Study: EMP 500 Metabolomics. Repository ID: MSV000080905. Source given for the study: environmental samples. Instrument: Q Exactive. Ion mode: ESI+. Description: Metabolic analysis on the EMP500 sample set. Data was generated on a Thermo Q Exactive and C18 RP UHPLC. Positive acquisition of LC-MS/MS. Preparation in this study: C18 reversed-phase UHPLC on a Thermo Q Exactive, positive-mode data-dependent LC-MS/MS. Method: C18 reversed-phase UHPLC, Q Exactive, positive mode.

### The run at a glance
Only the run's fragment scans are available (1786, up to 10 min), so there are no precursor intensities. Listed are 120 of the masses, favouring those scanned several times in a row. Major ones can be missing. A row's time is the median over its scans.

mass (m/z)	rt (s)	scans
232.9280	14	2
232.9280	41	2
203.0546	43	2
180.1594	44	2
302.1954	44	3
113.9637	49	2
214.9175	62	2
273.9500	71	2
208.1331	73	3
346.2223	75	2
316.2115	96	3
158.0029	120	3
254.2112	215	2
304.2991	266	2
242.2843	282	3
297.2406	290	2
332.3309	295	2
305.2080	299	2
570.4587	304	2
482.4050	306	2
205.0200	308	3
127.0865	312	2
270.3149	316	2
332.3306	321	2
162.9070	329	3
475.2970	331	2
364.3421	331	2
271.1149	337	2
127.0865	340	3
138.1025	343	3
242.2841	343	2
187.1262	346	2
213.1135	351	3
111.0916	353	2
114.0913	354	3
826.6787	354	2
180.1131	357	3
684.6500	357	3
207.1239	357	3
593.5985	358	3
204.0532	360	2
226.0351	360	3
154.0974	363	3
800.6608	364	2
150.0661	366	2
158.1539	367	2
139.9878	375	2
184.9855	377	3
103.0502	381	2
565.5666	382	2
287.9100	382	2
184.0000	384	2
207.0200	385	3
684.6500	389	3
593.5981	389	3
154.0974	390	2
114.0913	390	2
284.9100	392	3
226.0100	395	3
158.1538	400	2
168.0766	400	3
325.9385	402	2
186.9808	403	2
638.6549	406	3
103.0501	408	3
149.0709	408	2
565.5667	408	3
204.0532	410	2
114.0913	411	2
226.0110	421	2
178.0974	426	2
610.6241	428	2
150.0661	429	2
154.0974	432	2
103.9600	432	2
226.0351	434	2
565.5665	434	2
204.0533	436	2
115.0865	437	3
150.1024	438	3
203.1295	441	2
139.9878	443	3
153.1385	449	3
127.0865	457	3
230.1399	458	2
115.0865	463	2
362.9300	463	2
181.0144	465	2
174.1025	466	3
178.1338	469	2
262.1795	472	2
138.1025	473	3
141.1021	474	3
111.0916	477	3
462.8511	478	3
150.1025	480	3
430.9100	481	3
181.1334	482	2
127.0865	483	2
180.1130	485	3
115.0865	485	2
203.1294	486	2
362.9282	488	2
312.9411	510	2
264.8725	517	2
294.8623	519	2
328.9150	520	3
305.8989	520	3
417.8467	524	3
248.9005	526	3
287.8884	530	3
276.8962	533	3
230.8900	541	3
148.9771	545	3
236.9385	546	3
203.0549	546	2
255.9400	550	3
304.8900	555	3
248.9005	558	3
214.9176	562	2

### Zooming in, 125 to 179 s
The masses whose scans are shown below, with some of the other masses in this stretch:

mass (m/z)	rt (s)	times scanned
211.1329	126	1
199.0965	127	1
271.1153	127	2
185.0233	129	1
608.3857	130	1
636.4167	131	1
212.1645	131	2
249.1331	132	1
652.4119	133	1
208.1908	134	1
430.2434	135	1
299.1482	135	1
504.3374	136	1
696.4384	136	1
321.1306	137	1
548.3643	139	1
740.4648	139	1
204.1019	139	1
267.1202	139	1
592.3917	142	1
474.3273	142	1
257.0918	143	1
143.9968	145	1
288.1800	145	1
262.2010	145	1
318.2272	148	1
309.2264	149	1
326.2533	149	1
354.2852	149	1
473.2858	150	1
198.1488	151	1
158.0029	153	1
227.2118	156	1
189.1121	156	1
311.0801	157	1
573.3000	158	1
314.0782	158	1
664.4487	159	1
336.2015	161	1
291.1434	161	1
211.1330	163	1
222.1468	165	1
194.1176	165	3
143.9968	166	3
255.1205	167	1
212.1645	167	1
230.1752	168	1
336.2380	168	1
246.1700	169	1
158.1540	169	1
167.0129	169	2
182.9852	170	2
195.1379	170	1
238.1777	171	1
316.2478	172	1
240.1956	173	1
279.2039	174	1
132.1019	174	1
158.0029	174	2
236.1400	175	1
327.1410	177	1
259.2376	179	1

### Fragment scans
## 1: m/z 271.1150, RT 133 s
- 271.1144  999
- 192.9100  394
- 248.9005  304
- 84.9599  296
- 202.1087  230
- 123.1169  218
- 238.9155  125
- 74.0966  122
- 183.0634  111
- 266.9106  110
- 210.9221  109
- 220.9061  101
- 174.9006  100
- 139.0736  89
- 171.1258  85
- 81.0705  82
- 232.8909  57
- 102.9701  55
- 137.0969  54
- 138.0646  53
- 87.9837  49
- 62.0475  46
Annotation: Likely inorganic or metal-containing ion. This scan alone may not settle the call.

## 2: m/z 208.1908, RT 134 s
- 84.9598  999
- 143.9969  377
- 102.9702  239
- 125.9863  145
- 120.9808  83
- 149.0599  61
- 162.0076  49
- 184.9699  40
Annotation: Tentative composition C10H26NO3+. The call may need more than this one scan. Some main peaks are unassigned, so the spectrum may be mixed.

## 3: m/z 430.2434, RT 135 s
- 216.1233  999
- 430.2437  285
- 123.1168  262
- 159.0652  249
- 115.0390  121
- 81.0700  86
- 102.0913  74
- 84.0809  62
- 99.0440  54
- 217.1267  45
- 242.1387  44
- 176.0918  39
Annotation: Likely COC(=O)CCC(=O)OCCN1C(C)(C)CC(OC(=O)CCC(=O)OC)CC1(C)C (C21H35NO8, [M+H]+). Class: Carboxylic acids and derivatives.
Peak assignments:
  430.2437 C21H36NO8+ (precursor)
  242.1387 C12H20NO4+
  216.1233 C10H18NO4+
  159.0652 C7H11O4+
  123.1168 C9H15+
  115.0390 C5H7O3+
  102.0913 C5H12NO+
  99.0440 C5H7O2+
  84.0809 C5H10N+ tetrahydropyridinium (piperidine type)
  81.0700 C6H9+
Candidates for C21H35NO8 [M+H]+, with the chance of each:
  COC(=O)CCC(=O)OCCN1C(C)(C)CC(OC(=O)CCC(=O)OC)CC1(C)C: 0.78
  something else: 0.22

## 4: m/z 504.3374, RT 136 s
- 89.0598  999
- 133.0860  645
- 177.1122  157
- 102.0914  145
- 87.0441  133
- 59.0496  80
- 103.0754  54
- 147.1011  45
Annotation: Tentatively CCOCCOCCOCCOCCOCCOCCOCCOCCOCCOCCO (C22H46O11, [M+NH4]+).
Peak assignments:
  177.1122 C8H17O4+
  147.1011 C7H15O3+
  133.0860 C6H13O3+
  103.0754 C5H11O2+
  89.0598 C4H9O2+
  87.0441 C4H7O2+
  59.0496 C3H7O+
Candidates for C22H46O11 [M+NH4]+, with the chance of each:
  CCOCCOCCOCCOCCOCCOCCOCCOCCOCCOCCO: 0.61
  OCCOCCOCCOCCOCCCCOCCOCCOCCOCCOCCO: 0.03
  something else: 0.36

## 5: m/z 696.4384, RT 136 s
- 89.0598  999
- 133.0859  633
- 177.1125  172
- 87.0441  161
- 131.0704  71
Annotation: Likely HO-PEG15-OH, OCCOCCOCCOCCOCCOCCOCCOCCOCCOCCOCCOCCOCCOCCOCCO (C30H62O16, [M+NH4]+). Class: Organooxygen compounds.
Peak assignments:
  177.1125 C8H17O4+
  133.0859 C6H13O3+
  131.0704 C6H11O3+
  89.0598 C4H9O2+
  87.0441 C4H7O2+
Candidates for C30H62O16 [M+NH4]+, with the chance of each:
  HO-PEG15-OH, OCCOCCOCCOCCOCCOCCOCCOCCOCCOCCOCCOCCOCCOCCOCCO: 0.89
  something else: 0.11

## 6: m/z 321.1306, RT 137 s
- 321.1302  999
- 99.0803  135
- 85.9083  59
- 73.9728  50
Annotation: Tentative composition C15H22NaO6+.
Peak assignments:
  321.1302 C15H22NaO6+ (precursor)
  99.0803 C6H11O+

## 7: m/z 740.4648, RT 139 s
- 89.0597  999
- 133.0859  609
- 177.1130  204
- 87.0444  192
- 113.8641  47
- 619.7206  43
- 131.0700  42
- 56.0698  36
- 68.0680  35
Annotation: Likely HO-PEG16-OH, OCCOCCOCCOCCOCCOCCOCCOCCOCCOCCOCCOCCOCCOCCOCCOCCO (C32H66O17, [M+NH4]+).
Peak assignments:
  177.1130 C8H17O4+
  133.0859 C6H13O3+
  131.0700 C6H11O3+
  89.0597 C4H9O2+
  87.0444 C4H7O2+
Candidates for C32H66O17 [M+NH4]+, with the chance of each:
  HO-PEG16-OH, OCCOCCOCCOCCOCCOCCOCCOCCOCCOCCOCCOCCOCCOCCOCCOCCO: 0.83
  something else: 0.17

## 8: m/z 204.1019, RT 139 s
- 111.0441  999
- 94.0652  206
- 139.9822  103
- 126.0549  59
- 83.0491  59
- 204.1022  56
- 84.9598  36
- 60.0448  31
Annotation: Tentatively [5-(anilinomethyl)furan-2-yl]methanol, OCc1ccc(CNc2ccccc2)o1 (C12H13NO2, [M+H]+).
Peak assignments:
  204.1022 C12H14NO2+ (precursor)
  126.0549 C6H8NO2+ loss of C6H6
  111.0441 C6H7O2+ loss of C6H7N
  94.0652 C6H8N+
  83.0491 C5H7O+
Candidates for C12H13NO2 [M+H]+, with the chance of each:
  [5-(anilinomethyl)furan-2-yl]methanol, OCc1ccc(CNc2ccccc2)o1: 0.52
  3-[(phenylamino)methylidene]pentane-2,4-dione, CC(=O)C(=CNc1ccccc1)C(C)=O: 0.04
  something else: 0.44

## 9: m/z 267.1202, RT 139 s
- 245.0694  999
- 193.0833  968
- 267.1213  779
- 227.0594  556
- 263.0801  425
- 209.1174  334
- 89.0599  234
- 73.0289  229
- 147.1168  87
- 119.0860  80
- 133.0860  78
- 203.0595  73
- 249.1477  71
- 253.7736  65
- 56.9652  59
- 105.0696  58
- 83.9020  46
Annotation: Tentative composition C12H20NaO5+. This scan alone may not settle the call.

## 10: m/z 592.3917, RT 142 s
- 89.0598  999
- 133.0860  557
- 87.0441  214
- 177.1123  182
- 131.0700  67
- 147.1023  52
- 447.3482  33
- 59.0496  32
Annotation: Ion C26H58NO13+, likely [M+NH4]+ of C26H54O13; structure open.
Peak assignments:
  177.1123 C8H17O4+
  147.1023 C7H15O3+
  133.0860 C6H13O3+
  131.0700 C6H11O3+
  89.0598 C4H9O2+
  87.0441 C4H7O2+
Candidates for C26H54O13 [M+NH4]+, with the chance of each:
  CCOCCOCCOCCOCCOCCOCCOCCOCCOCCOCCOCCOCCO: 0.16
  OCCOCCOCCOCCOCCOCCCCOCCOCCOCCOCCOCCOCCO: 0.09
  something else: 0.75

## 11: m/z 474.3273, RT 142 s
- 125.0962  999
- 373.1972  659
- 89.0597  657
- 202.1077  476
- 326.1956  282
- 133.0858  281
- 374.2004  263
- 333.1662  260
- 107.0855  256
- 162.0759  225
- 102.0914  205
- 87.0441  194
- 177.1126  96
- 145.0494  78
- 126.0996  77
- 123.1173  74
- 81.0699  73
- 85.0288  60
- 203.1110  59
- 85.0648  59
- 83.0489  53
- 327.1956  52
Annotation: The ion is C21H48NO10+. Class: Organooxygen compounds. This scan alone may not settle the call.
Peak assignments:
  202.1077 C9H16NO4+
  177.1126 C8H17O4+
  162.0759 C6H12NO4+
  145.0494 C6H9O4+
  133.0858 C6H13O3+
  125.0962 C8H13O+
  123.1173 C9H15+
  107.0855 C8H11+
  89.0597 C4H9O2+
  87.0441 C4H7O2+
  85.0648 C5H9O+
  85.0288 C4H5O2+
  83.0489 C5H7O+
  81.0699 C6H9+

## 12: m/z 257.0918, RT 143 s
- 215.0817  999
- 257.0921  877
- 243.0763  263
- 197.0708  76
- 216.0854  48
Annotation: Ion C14H13N2O3+, likely [M+H]+ of C14H12N2O3; structure open.
Peak assignments:
  257.0921 C14H13N2O3+ (precursor)
  243.0763 C13H11N2O3+ loss of CH2
  215.0817 C12H11N2O2+ loss of C2H2O
  197.0708 C12H9N2O+ loss of C2H4O2
Candidates for C14H12N2O3 [M+H]+, with the chance of each:
  Harmic Acid Methyl Ester, COC(=O)c1nccc2c1[nH]c1cc(OC)ccc12: 0.09
  methyl 9-methyl-4-oxo-1H-pyrido[2,3-b]indole-2-carboxylate, COC(=O)c1cc(=O)c2c3ccccc3n(C)c2[nH]1: 0.06
  COC(=O)c1cc2c([nH]c3ccc(O)cc32)c(C)n1 (in silico): 0.04
  methyl 6-methoxy-9H-pyrido[3,4-b]indole-1-carboxylate, COC(=O)c1nccc2c1[nH]c1ccc(OC)cc12: 0.04
  COC(=O)c1ncc(OC)c2c1[nH]c1ccccc12: 0.03
  something else: 0.74

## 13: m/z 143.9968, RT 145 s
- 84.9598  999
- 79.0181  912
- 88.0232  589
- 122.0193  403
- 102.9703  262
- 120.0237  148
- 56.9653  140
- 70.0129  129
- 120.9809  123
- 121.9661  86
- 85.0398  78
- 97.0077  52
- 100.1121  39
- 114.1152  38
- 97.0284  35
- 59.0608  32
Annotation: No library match. Formula: undetermined. Fragments with one fitting formula: 79.0181 C5H3O+.

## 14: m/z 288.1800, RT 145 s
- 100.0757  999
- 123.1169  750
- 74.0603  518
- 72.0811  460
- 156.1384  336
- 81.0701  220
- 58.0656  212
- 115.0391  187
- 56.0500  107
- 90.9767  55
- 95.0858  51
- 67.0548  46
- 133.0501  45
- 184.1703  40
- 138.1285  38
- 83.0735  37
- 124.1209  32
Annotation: Likely COC(=O)CCC(=O)OC1CC(C)(C)N(O)C(C)(C)C1 (C14H25NO5, [M+H]+).
Peak assignments:
  184.1703 C11H22NO+
  156.1384 C9H18NO+
  133.0501 C5H9O4+
  123.1169 C9H15+
  115.0391 C5H7O3+
  100.0757 C5H10NO+
  95.0858 C7H11+
  81.0701 C6H9+
  74.0603 C3H8NO+
  72.0811 C4H10N+
  67.0548 C5H7+
  58.0656 C3H8N+
  56.0500 C3H6N+
Candidates for C14H25NO5 [M+H]+, with the chance of each:
  COC(=O)CCC(=O)OC1CC(C)(C)N(O)C(C)(C)C1: 0.73
  something else: 0.27

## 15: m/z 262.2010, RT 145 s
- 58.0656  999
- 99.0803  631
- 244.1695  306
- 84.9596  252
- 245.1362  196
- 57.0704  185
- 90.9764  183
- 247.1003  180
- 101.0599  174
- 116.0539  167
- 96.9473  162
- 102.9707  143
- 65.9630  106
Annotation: Tentative composition C13H28NO4+.
Peak assignments:
  101.0599 C5H9O2+
  99.0803 C6H11O+
  58.0656 C3H8N+
  57.0704 C4H9+
Candidates for C13H27NO4 [M+H]+, with the chance of each:
  2-[2-[2-(methylamino)ethoxy]ethoxy]ethyl hexanoate, CCCCCC(=O)OCCOCCOCCNC: 0.21
  something else: 0.79

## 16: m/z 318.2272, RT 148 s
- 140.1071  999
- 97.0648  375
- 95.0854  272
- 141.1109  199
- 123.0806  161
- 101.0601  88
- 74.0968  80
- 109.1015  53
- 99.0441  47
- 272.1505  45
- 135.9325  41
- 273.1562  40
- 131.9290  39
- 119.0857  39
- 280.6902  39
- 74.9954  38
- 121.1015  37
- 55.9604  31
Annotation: The ion is C16H32NO5+. This scan alone may not settle the call.
Peak assignments:
  123.0806 C8H11O+
  109.1015 C8H13+
  101.0601 C5H9O2+
  99.0441 C5H7O2+
  97.0648 C6H9O+
  95.0854 C7H11+

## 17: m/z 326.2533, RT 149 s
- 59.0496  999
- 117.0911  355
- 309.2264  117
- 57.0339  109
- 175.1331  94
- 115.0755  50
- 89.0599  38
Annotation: Likely PPG (5), CC(O)COC(C)COC(C)COC(C)COC(C)CO (C15H32O6, [M+NH4]+).
Peak assignments:
  309.2264 C15H33O6+ loss of NH3
  175.1331 C9H19O3+
  117.0911 C6H13O2+
  115.0755 C6H11O2+
  59.0496 C3H7O+
  57.0339 C3H5O+
Candidates for C15H32O6 [M+NH4]+, with the chance of each:
  PPG (5), CC(O)COC(C)COC(C)COC(C)COC(C)CO: 0.71
  OCCCOCCCOCCCOCCCOCCCO: 0.09
  CC(O)COCC(C)OC(C)COCC(C)OC(C)CO: 0.03
  something else: 0.17

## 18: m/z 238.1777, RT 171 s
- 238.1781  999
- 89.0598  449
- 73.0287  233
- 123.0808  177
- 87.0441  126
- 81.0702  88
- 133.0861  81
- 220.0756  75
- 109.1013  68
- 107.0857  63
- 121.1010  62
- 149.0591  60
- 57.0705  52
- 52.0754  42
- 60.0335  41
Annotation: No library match. Formula: undetermined. Fragments with one fitting formula: 133.0861 C6H13O3+, 89.0598 C4H9O2+, 87.0441 C4H7O2+, 73.0287 C3H5O2+, 57.0705 C4H9+. Commonly read as 133.0861 (polyethylene glycol unit), 89.0598 (polyethylene glycol unit), though other structures fit.

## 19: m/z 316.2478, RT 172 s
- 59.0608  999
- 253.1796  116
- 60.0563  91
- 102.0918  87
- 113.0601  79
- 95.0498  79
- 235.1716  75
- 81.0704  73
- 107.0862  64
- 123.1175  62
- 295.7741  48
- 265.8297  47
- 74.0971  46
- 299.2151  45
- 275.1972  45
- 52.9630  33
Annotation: The ion is C17H34NO4+. This scan alone may not settle the call.

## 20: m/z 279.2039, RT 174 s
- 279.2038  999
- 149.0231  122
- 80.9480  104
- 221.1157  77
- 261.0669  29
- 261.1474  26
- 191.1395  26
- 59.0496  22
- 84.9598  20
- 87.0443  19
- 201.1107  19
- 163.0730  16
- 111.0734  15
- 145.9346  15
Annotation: The ion is C14H28N2NaO2+. This ion alone may not settle the call.

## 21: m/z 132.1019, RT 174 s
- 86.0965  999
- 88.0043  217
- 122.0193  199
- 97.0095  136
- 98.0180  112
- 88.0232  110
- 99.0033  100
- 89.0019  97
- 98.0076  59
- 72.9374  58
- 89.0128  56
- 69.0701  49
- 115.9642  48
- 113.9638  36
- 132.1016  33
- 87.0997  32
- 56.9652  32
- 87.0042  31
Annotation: Tentatively Leucine, CC(C)CC(N)C(=O)O or a related isomer (C6H13NO2, [M+H]+).
Peak assignments:
  132.1016 C6H14NO2+ (precursor)
  86.0965 C5H12N+ loss of CH2O2
  69.0701 C5H9+ loss of CH5NO2

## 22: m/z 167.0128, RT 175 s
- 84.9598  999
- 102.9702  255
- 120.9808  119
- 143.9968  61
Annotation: Reads as calcium adduct ion (CaC5H7N2O2+).

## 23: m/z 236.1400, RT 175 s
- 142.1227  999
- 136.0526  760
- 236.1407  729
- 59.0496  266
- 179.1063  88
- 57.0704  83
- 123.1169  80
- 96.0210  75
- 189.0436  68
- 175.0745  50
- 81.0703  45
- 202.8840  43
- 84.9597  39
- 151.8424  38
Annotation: Tentative composition C11H23ClNO2+. This scan alone may not settle the call.
Peak assignments:
  236.1407 C11H23ClNO2+ (precursor)
  142.1227 C8H16NO+ loss of C3H7ClO
  136.0526 C5H11ClNO+
  123.1169 C9H15+
  96.0210 C2H7ClNO+
  81.0703 C6H9+
  59.0496 C3H7O+
  57.0704 C4H9+
Candidates for C11H22ClNO2 [M+H]+, with the chance of each:
  CC1(C)CC(O)CC(C)(C)N1OCCCl (in silico): 0.12
  something else: 0.88

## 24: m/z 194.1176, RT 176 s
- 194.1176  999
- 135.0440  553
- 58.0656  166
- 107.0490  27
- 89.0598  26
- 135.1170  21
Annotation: Ion C11H16NO2+, likely [M]+ of C11H16NO2; structure open.
Peak assignments:
  194.1176 C11H16NO2+ (precursor)
  135.0440 C8H7O2+ loss of C3H9N
  107.0490 C7H7O+ loss of C4H9NO
  58.0656 C3H8N+
Candidates for C11H16NO2 [M]+, with the chance of each:
  (4-carboxyphenyl)methyl-trimethylazanium, C[N+](C)(C)Cc1ccc(C(=O)O)cc1: 0.57
  (3-carboxyphenyl)methyl-trimethylazanium, C[N+](C)(C)Cc1cccc(C(=O)O)c1: 0.06
  something else: 0.37

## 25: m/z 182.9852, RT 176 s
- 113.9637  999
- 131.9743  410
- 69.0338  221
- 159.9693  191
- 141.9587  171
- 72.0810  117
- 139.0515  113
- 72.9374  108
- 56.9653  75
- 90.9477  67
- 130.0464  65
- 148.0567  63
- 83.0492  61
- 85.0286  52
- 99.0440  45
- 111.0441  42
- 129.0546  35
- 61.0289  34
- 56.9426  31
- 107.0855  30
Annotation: Likely inorganic or metal-containing ion.

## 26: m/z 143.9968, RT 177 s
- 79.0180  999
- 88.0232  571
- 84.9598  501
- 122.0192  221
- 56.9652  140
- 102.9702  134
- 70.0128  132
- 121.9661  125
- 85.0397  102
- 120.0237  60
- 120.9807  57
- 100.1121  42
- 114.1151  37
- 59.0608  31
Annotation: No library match. Formula: undetermined. Fragments with one fitting formula: 79.0180 C5H3O+.

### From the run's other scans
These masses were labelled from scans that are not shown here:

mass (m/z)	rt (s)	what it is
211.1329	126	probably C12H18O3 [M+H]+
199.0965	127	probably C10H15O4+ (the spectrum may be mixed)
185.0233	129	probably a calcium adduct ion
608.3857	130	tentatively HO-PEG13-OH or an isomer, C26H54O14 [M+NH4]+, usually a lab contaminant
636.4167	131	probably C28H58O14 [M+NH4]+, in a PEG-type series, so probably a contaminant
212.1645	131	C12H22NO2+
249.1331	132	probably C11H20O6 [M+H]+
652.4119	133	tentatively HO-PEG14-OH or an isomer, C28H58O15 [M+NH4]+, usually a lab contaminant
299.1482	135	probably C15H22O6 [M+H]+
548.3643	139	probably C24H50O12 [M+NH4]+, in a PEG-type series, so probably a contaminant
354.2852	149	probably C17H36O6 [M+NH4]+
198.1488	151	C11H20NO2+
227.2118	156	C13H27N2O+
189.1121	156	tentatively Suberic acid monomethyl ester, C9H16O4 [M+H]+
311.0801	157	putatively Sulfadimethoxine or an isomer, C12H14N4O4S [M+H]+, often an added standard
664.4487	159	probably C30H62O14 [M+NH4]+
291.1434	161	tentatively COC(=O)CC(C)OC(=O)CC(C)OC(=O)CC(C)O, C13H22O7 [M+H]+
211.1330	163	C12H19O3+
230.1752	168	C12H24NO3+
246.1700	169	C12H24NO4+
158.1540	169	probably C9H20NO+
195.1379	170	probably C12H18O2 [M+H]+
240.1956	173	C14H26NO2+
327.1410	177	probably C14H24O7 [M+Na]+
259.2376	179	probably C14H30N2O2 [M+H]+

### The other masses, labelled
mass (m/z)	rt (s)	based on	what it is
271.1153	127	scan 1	probably an inorganic or metal-containing ion
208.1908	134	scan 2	tentatively C10H26NO3+ (the spectrum may be mixed)
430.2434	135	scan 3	likely COC(=O)CCC(=O)OCCN1C(C)(C)CC(OC(=O)CCC(=O)OC)CC1(C)C, C21H35NO8 [M+H]+, usually a lab contaminant
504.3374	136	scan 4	tentatively CCOCCOCCOCCOCCOCCOCCOCCOCCOCCOCCO, C22H46O11 [M+NH4]+, usually a lab contaminant
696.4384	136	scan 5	likely HO-PEG15-OH, C30H62O16 [M+NH4]+, usually a lab contaminant
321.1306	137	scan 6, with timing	probably [M+Na]+ of the molecule that gives 299.1482 (C15H22O6)
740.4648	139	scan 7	likely HO-PEG16-OH, C32H66O17 [M+NH4]+, usually a lab contaminant
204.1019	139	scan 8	tentatively [5-(anilinomethyl)furan-2-yl]methanol, C12H13NO2 [M+H]+
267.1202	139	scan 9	tentatively C12H20NaO5+
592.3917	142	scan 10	probably C26H54O13 [M+NH4]+, in a PEG-type series, so probably a contaminant
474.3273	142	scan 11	probably C21H48NO10+
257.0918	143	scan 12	probably C14H12N2O3 [M+H]+
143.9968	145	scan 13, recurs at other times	not assigned (perhaps background, or a peak's tail)
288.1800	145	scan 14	likely COC(=O)CCC(=O)OC1CC(C)(C)N(O)C(C)(C)C1, C14H25NO5 [M+H]+, usually a lab contaminant
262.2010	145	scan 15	tentatively C13H28NO4+
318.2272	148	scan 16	probably C16H32NO5+
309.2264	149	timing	probably [M+H]+ of the molecule that gives 326.2533 (likely PPG (5)), usually a lab contaminant
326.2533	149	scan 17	likely PPG (5), C15H32O6 [M+NH4]+, usually a lab contaminant
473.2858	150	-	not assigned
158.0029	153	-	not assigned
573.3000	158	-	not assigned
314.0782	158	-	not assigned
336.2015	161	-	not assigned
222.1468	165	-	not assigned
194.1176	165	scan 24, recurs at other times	probably C11H16NO2 [M]+ (perhaps background, or a peak's tail)
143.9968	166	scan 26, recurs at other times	not assigned (perhaps background, or a peak's tail)
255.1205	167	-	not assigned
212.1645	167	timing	probably [M+NH4]+ of the molecule that gives 195.1379 (C12H18O2)
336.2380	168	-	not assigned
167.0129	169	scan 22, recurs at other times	probably a calcium adduct ion (perhaps background, or a peak's tail)
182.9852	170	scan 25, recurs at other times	probably an inorganic or metal-containing ion (perhaps background, or a peak's tail)
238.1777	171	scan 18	not assigned
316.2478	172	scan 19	probably C17H34NO4+
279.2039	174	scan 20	probably C14H28N2NaO2+
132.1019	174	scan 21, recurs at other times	tentatively Leucine or an isomer, C6H13NO2 [M+H]+ (perhaps background, or a peak's tail)
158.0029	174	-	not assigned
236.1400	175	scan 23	tentatively C11H23ClNO2+

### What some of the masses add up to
- At 135 s, 2 masses probably come from one molecule, C15H22O6: 299.1482 [M+H]+ and 321.1306 [M+Na]+.
- At 149 s, 2 masses probably come from one molecule, likely PPG (5) (C15H32O6), usually a lab contaminant: 326.2533 [M+NH4]+ and 309.2264 [M+H]+.
- At 170 s, 2 masses probably come from one molecule, C12H18O2: 195.1379 [M+H]+ and 212.1645 [M+NH4]+.